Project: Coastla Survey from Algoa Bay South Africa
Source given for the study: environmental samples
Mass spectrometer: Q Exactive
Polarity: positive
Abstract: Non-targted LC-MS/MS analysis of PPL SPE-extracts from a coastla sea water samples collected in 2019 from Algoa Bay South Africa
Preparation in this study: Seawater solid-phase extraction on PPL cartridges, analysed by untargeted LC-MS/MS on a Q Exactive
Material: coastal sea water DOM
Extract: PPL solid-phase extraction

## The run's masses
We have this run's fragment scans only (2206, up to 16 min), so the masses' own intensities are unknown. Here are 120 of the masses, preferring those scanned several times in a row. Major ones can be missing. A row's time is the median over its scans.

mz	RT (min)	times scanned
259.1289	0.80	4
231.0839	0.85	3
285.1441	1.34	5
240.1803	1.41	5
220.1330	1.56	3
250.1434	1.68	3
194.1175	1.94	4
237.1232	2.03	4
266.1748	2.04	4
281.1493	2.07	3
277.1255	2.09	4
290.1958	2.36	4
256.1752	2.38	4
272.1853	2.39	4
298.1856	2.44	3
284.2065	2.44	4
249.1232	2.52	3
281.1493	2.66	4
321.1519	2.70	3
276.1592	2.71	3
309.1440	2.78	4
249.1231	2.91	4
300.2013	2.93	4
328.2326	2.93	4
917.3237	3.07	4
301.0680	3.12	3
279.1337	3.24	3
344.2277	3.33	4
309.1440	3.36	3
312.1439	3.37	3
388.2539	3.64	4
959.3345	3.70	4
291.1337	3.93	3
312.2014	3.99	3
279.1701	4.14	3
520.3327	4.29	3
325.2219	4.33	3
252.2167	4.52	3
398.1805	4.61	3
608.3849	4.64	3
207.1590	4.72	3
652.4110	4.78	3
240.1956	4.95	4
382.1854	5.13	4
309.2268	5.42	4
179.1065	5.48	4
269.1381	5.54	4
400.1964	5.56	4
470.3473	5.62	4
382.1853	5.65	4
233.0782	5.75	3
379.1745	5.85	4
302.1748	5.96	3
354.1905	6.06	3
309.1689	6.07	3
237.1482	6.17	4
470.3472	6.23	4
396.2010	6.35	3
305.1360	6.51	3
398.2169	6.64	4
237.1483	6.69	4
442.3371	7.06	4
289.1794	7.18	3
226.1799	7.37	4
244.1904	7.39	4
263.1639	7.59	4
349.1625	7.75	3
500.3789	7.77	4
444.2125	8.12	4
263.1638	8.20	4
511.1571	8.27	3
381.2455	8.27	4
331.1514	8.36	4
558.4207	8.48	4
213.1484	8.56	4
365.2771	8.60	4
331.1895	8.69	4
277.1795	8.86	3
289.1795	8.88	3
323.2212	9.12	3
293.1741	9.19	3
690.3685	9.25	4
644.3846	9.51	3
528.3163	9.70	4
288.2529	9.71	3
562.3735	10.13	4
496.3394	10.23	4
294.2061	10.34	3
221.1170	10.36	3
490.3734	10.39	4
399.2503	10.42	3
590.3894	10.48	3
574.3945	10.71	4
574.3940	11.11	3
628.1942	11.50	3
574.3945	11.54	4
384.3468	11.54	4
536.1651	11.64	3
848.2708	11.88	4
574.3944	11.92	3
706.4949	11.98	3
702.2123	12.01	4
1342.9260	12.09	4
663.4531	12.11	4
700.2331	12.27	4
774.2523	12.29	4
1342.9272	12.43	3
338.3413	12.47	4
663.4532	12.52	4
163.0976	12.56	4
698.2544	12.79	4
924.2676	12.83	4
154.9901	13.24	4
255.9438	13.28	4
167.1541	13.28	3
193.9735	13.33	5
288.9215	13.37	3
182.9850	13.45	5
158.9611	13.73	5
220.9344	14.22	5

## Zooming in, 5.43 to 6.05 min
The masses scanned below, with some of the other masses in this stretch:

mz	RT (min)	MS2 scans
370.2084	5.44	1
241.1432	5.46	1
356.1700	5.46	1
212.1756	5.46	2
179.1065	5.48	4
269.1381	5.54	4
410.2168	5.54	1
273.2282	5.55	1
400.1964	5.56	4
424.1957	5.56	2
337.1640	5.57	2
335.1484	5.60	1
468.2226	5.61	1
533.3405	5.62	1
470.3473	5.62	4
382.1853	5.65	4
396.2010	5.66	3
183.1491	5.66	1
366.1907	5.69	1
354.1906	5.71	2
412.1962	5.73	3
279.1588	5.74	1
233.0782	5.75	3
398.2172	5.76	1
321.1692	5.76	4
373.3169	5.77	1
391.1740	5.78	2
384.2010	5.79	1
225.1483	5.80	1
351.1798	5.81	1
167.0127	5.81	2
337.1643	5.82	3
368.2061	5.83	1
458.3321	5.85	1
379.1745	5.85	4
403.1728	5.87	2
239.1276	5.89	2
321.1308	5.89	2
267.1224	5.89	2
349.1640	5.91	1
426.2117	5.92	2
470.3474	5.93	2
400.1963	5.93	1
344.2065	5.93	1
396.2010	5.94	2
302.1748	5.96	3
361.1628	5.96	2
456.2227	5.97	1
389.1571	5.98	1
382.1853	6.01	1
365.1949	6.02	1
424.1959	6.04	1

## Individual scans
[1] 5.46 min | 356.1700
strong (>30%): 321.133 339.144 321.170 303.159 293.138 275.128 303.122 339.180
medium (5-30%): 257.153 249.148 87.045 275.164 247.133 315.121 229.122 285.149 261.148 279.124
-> Ion C17H26NO7+, likely [M+NH4]+ of C17H22O7; structure open.
Peak formulas, by exact mass: 87.045 C4H7O2+ | 229.122 C15H17O2+ | 247.133 C15H19O3+ loss of C2H7NO4 | 249.148 C15H21O3+ loss of C2H5NO4 | 275.128 C16H19O4+ | 279.124 C15H19O5+ loss of C2H7NO2 | 293.138 C16H21O5+ loss of CH5NO2 | 339.144 C17H23O7+ loss of NH3

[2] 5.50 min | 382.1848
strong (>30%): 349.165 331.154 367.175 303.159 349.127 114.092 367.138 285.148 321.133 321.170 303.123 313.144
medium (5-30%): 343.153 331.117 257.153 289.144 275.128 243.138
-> Best ion formula, uncertain: C19H28NO7+.
Peak formulas, by exact mass: 243.138 C16H19O2+ loss of C3H9NO5 | 257.153 C17H21O2+ loss of C2H7NO5 | 275.128 C16H19O4+ loss of C3H9NO3 | 285.148 C18H21O3+ | 289.144 C17H21O4+ loss of C2H7NO3 | 303.123 C17H19O5+ | 303.159 C18H23O4+ loss of CH5NO3 | 321.133 C17H21O6+ loss of C2H7NO | 321.170 C18H25O5+ loss of CH3NO2

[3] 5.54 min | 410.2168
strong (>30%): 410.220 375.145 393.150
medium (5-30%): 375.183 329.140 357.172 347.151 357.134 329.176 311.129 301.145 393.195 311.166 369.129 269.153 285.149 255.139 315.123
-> Ion C21H32NO7+, likely [M+NH4]+ of C21H28O7; structure open.
Peak formulas, by exact mass: 269.153 C18H21O2+ | 285.149 C18H21O3+ | 301.145 C18H21O4+ | 311.129 C19H19O4+ | 315.123 C18H19O5+ | 329.140 C19H21O5+ | 329.176 C20H25O4+ | 347.151 C19H23O6+ | 357.172 C21H25O5+ loss of 2 H2O + NH3 | 410.220 precursor

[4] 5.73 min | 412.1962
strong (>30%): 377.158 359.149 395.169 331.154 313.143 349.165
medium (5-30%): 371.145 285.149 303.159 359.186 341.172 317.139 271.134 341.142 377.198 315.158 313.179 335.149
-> Ion C20H30NO8+, likely [M+NH4]+ of C20H26O8; structure open.
Peak formulas, by exact mass: 271.134 C17H19O3+ | 285.149 C18H21O3+ | 303.159 C18H23O4+ loss of C2H7NO4 | 313.143 C19H21O4+ | 317.139 C18H21O5+ | 331.154 C19H23O5+ | 335.149 C18H23O6+ loss of C2H7NO2 | 349.165 C19H25O6+ loss of CH5NO2 | 359.149 C20H23O6+ loss of 2 H2O + NH3

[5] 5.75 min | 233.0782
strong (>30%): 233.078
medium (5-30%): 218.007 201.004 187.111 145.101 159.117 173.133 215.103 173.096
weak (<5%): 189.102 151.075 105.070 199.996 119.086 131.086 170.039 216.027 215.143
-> Best ion formula, uncertain: C11H14NaO4+. This scan alone may not settle the call.

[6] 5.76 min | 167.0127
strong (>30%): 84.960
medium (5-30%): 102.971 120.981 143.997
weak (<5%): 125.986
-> Reads as inorganic or metal-containing ion.

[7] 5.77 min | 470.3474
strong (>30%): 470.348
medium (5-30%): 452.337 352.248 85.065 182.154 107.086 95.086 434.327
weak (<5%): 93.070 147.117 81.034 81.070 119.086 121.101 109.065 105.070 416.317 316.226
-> Composition C26H48NO6+; not identified further.
Peak formulas, by exact mass: 81.034 C5H5O+ | 81.070 C6H9+ | 85.065 C5H9O+ | 93.070 C7H9+ | 95.086 C7H11+ | 105.070 C8H9+ | 107.086 C8H11+ | 109.065 C7H9O+ | 119.086 C9H11+ | 121.101 C9H13+ | 147.117 C11H15+ | 182.154 C11H20NO+ | 416.317 C26H42NO3+ loss of 3 H2O | 434.327 C26H44NO4+ loss of 2 H2O | 470.348 precursor

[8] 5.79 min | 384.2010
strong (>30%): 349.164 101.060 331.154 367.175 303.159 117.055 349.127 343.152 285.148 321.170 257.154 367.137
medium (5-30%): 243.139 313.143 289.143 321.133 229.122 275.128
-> Ion C19H30NO7+, likely [M+NH4]+ of C19H26O7; structure open.
Peak formulas, by exact mass: 101.060 C5H9O2+ | 117.055 C5H9O3+ | 243.139 C16H19O2+ | 257.154 C17H21O2+ | 275.128 C16H19O4+ | 285.148 C18H21O3+ | 303.159 C18H23O4+ | 321.170 C18H25O5+ loss of CH5NO2 | 367.175 C19H27O7+ loss of NH3

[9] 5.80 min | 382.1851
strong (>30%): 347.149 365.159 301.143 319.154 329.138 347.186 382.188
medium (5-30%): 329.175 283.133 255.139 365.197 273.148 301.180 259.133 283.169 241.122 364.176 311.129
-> Ion C19H28NO7+, likely [M+NH4]+ of C19H24O7; structure open.

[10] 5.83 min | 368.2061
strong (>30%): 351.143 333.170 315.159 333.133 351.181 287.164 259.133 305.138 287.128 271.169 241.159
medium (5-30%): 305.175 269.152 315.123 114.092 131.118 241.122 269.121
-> Composition C19H30NO6+; not identified further.
Peak formulas, by exact mass: 241.122 C16H17O2+ | 241.159 C17H21O+ | 259.133 C16H19O3+ | 271.169 C18H23O2+ | 287.128 C17H19O4+ | 287.164 C18H23O3+ | 305.138 C17H21O5+ | 305.175 C18H25O4+ loss of CH5NO2 | 315.159 C19H23O4+ loss of 2 H2O + NH3 | 333.170 C19H25O5+ loss of H2O + NH3 | 351.181 C19H27O6+ loss of NH3

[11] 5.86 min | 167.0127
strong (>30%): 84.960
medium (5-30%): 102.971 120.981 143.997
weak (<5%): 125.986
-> Reads as inorganic or metal-containing ion.

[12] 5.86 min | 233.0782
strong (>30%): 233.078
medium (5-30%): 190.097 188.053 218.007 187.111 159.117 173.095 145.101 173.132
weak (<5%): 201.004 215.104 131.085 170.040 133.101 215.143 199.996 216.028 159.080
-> Ion C11H14NaO4+, likely [M+Na]+ of C11H14O4; structure open.

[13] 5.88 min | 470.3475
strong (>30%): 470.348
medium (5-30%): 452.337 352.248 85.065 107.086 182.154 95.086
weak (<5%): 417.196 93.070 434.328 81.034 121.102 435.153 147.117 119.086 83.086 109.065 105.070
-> [M+H]+ of C26H47NO6; a weak lead is CCCCC(O)C(O)C=CC=C(CCCCC1NC(C)CCCC1CC(=O)O)CC(O)CO or something close to it.
Ranked candidates for C26H47NO6 [M+H]+: 34% CCCCC(O)C(O)C=CC=C(CCCCC1NC(C)CCCC1CC(=O)O)CC(O)CO | 66% not listed
Peak formulas, by exact mass: 81.034 C5H5O+ | 83.086 C6H11+ | 85.065 C5H9O+ | 93.070 C7H9+ | 95.086 C7H11+ | 105.070 C8H9+ | 107.086 C8H11+ | 109.065 C7H9O+ | 119.086 C9H11+ | 121.102 C9H13+ | 147.117 C11H15+ | 182.154 C11H20NO+ | 434.328 C26H44NO4+ loss of 2 H2O | 452.337 C26H46NO5+ loss of H2O | 470.348 precursor

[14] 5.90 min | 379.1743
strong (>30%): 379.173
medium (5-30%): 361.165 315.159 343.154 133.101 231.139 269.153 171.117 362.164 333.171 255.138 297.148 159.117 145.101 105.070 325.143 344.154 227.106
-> Mass differences fit H2O to 361.165, 2 H2O to 343.154, CH2O2 to 333.171, CH2O2 + H2O to 315.159. Small ions: 159.117 C12H15+, 133.101 C10H13+, 105.070 C8H9+. Formula: undetermined. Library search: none.

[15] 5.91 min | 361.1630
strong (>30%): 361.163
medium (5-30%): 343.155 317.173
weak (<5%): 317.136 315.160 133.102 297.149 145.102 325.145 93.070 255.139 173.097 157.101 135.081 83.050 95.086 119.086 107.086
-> Best ion formula, uncertain: C18H26NaO6+.
Peak formulas, by exact mass: 83.050 C5H7O+ | 93.070 C7H9+ | 95.086 C7H11+ | 107.086 C8H11+ | 119.086 C9H11+ | 133.102 C10H13+ | 135.081 C9H11O+ | 145.102 C11H13+ | 157.101 C12H13+ | 173.097 C12H13O+ loss of C6H13NaO5 | 255.139 C17H19O2+ | 317.136 C16H22NaO5+ loss of C2H4O | 317.173 C17H26NaO4+ loss of CO2 | 361.163 precursor

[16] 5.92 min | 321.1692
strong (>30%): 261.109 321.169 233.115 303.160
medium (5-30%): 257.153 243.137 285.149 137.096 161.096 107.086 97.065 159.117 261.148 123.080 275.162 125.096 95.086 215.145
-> Ion C18H25O5+, likely [M+H]+ of C18H24O5; structure open.

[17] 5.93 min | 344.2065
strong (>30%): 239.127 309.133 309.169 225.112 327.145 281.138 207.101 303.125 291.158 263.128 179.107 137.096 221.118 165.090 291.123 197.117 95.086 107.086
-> Ion C17H30NO6+, likely [M+NH4]+ of C17H26O6; structure open.
Peak formulas, by exact mass: 95.086 C7H11+ | 107.086 C8H11+ | 137.096 C9H13O+ | 179.107 C11H15O2+ loss of C6H15NO4 | 197.117 C11H17O3+ loss of C6H13NO3 | 225.112 C12H17O4+ loss of C5H13NO2 | 263.128 C15H19O4+

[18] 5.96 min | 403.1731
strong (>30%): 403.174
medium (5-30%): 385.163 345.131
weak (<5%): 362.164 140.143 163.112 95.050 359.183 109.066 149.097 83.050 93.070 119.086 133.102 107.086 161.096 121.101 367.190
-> Ion C20H28NaO7+, likely [M+Na]+ of C20H28O7; structure open. This scan alone may not settle the call.
Peak formulas, by exact mass: 83.050 C5H7O+ | 93.070 C7H9+ | 95.050 C6H7O+ | 107.086 C8H11+ | 109.066 C7H9O+ | 119.086 C9H11+ | 121.101 C9H13+ | 133.102 C10H13+ | 149.097 C10H13O+ | 161.096 C11H13O+ | 163.112 C11H15O+ | 345.131 C17H22NaO6+ loss of C3H6O | 359.183 C19H28NaO5+ loss of CO2 | 385.163 C20H26NaO6+ loss of H2O | 403.174 precursor

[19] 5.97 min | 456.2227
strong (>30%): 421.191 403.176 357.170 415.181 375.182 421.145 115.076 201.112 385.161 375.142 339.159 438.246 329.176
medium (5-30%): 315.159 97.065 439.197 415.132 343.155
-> Best ion formula, uncertain: C22H34NO9+.
Peak formulas, by exact mass: 97.065 C6H9O+ | 115.076 C6H11O2+ | 201.112 C10H17O4+ | 315.159 C19H23O4+ | 329.176 C20H25O4+ | 339.159 C21H23O4+ | 343.155 C20H23O5+ | 357.170 C21H25O5+ | 375.182 C21H27O6+ | 403.176 C22H27O7+ loss of 2 H2O + NH3 | 439.197 C22H31O9+ loss of NH3

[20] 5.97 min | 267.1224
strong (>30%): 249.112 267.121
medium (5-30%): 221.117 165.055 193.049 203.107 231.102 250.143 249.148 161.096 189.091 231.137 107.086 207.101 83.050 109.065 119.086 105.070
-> Ion C14H19O5+, likely [M+H]+ of C14H18O5; structure open.
Peak formulas, by exact mass: 83.050 C5H7O+ loss of C9H12O4 | 105.070 C8H9+ loss of C6H10O5 | 107.086 C8H11+ loss of C6H8O5 | 109.065 C7H9O+ loss of C7H10O4 | 119.086 C9H11+ loss of C5H8O5 | 161.096 C11H13O+ loss of C3H6O4 | 165.055 C9H9O3+ loss of C5H10O2 | 189.091 C12H13O2+ loss of C2H6O3 | 193.049 C10H9O4+ loss of C4H10O | 203.107 C13H15O2+ loss of CH2O2 + H2O | 221.117 C13H17O3+ loss of CH2O2 | 231.102 C14H15O3+ loss of 2 H2O | 249.112 C14H17O4+ loss of H2O | 267.121 precursor

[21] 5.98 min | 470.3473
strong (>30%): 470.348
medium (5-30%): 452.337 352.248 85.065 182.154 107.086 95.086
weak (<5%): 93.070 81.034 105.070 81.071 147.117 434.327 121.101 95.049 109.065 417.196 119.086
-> Composition C26H48NO6+; not identified further.
Peak formulas, by exact mass: 81.034 C5H5O+ | 81.071 C6H9+ | 85.065 C5H9O+ | 93.070 C7H9+ | 95.049 C6H7O+ | 95.086 C7H11+ | 105.070 C8H9+ | 107.086 C8H11+ | 109.065 C7H9O+ | 119.086 C9H11+ | 121.101 C9H13+ | 147.117 C11H15+ | 182.154 C11H20NO+ | 352.248 C20H34NO4+ loss of C6H14O2 | 434.327 C26H44NO4+ loss of 2 H2O | 470.348 precursor

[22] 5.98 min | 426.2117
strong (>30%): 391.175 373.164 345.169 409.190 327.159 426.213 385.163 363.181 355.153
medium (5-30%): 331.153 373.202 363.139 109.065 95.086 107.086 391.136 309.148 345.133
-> Ion C21H32NO8+, likely [M+NH4]+ of C21H28O8; structure open.
Peak formulas, by exact mass: 95.086 C7H11+ | 107.086 C8H11+ | 109.065 C7H9O+ | 327.159 C20H23O4+ | 345.169 C20H25O5+ | 363.181 C20H27O6+ loss of CH5NO2 | 391.175 C21H27O7+ loss of H2O + NH3 | 426.213 precursor

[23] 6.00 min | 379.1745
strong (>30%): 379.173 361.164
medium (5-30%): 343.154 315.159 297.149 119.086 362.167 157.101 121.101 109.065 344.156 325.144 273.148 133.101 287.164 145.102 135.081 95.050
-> Mass differences fit H2O to 361.164, 2 H2O to 343.154, 3 H2O to 325.144, CH2O2 + H2O to 315.159. Small ions: 157.101 C12H13+, 145.102 C11H13+, 135.081 C9H11O+, 133.101 C10H13+, 121.101 C9H13+, 119.086 C9H11+, 109.065 C7H9O+, 95.050 C6H7O+. Formula: undetermined. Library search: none.

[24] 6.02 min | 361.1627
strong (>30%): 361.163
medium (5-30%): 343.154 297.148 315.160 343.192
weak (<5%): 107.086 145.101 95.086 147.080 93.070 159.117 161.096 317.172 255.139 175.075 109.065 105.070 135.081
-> Best ion formula, uncertain: C18H26NaO6+.
Peak formulas, by exact mass: 93.070 C7H9+ | 95.086 C7H11+ | 105.070 C8H9+ | 107.086 C8H11+ | 109.065 C7H9O+ | 135.081 C9H11O+ | 145.101 C11H13+ | 147.080 C10H11O+ | 159.117 C12H15+ | 161.096 C11H13O+ | 175.075 C11H11O2+ loss of C7H15NaO4 | 255.139 C17H19O2+ | 317.172 C17H26NaO4+ loss of CO2 | 361.163 precursor

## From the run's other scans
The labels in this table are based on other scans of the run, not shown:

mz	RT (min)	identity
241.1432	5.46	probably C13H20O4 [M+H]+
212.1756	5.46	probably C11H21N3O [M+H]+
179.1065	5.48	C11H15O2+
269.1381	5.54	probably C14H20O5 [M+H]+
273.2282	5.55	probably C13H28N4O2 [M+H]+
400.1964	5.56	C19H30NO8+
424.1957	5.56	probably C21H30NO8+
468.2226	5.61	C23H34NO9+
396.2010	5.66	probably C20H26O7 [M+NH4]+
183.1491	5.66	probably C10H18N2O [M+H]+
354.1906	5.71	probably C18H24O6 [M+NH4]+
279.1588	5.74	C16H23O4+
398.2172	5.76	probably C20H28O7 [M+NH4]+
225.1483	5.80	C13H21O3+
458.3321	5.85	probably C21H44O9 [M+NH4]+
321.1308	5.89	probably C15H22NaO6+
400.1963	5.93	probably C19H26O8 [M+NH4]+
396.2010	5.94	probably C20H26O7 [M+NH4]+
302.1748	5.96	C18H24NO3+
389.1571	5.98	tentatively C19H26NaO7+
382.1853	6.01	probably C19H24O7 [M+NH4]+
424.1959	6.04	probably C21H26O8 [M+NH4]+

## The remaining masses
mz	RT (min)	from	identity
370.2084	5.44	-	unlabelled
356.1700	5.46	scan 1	probably C17H22O7 [M+NH4]+
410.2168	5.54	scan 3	probably C21H28O7 [M+NH4]+
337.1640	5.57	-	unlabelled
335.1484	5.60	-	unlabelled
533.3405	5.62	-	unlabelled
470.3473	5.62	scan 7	C26H48NO6+
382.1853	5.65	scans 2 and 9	probably C19H24O7 [M+NH4]+
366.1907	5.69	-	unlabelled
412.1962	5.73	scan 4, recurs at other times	probably C20H26O8 [M+NH4]+ (perhaps background, or a peak's tail)
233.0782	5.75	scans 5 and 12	probably C11H14O4 [M+Na]+
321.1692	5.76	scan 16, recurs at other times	probably C18H24O5 [M+H]+ (perhaps background, or a peak's tail)
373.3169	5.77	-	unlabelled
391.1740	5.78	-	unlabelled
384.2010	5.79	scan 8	probably C19H26O7 [M+NH4]+
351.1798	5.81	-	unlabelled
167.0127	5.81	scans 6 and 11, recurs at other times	probably an inorganic or metal-containing ion (perhaps background, or a peak's tail)
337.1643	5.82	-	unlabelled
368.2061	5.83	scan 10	C19H30NO6+
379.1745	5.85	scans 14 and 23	unlabelled
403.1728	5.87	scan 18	probably C20H28O7 [M+Na]+
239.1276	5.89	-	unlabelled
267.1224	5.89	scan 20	probably C14H18O5 [M+H]+
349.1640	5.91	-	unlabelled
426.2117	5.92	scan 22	probably C21H28O8 [M+NH4]+
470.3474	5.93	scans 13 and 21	tentatively CCCCC(O)C(O)C=CC=C(CCCCC1NC(C)CCCC1CC(=O)O)CC(O)CO or an isomer, C26H47NO6 [M+H]+
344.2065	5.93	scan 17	probably C17H26O6 [M+NH4]+
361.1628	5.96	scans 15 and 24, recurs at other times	tentatively C18H26NaO6+ (perhaps background, or a peak's tail)
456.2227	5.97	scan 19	tentatively C22H34NO9+
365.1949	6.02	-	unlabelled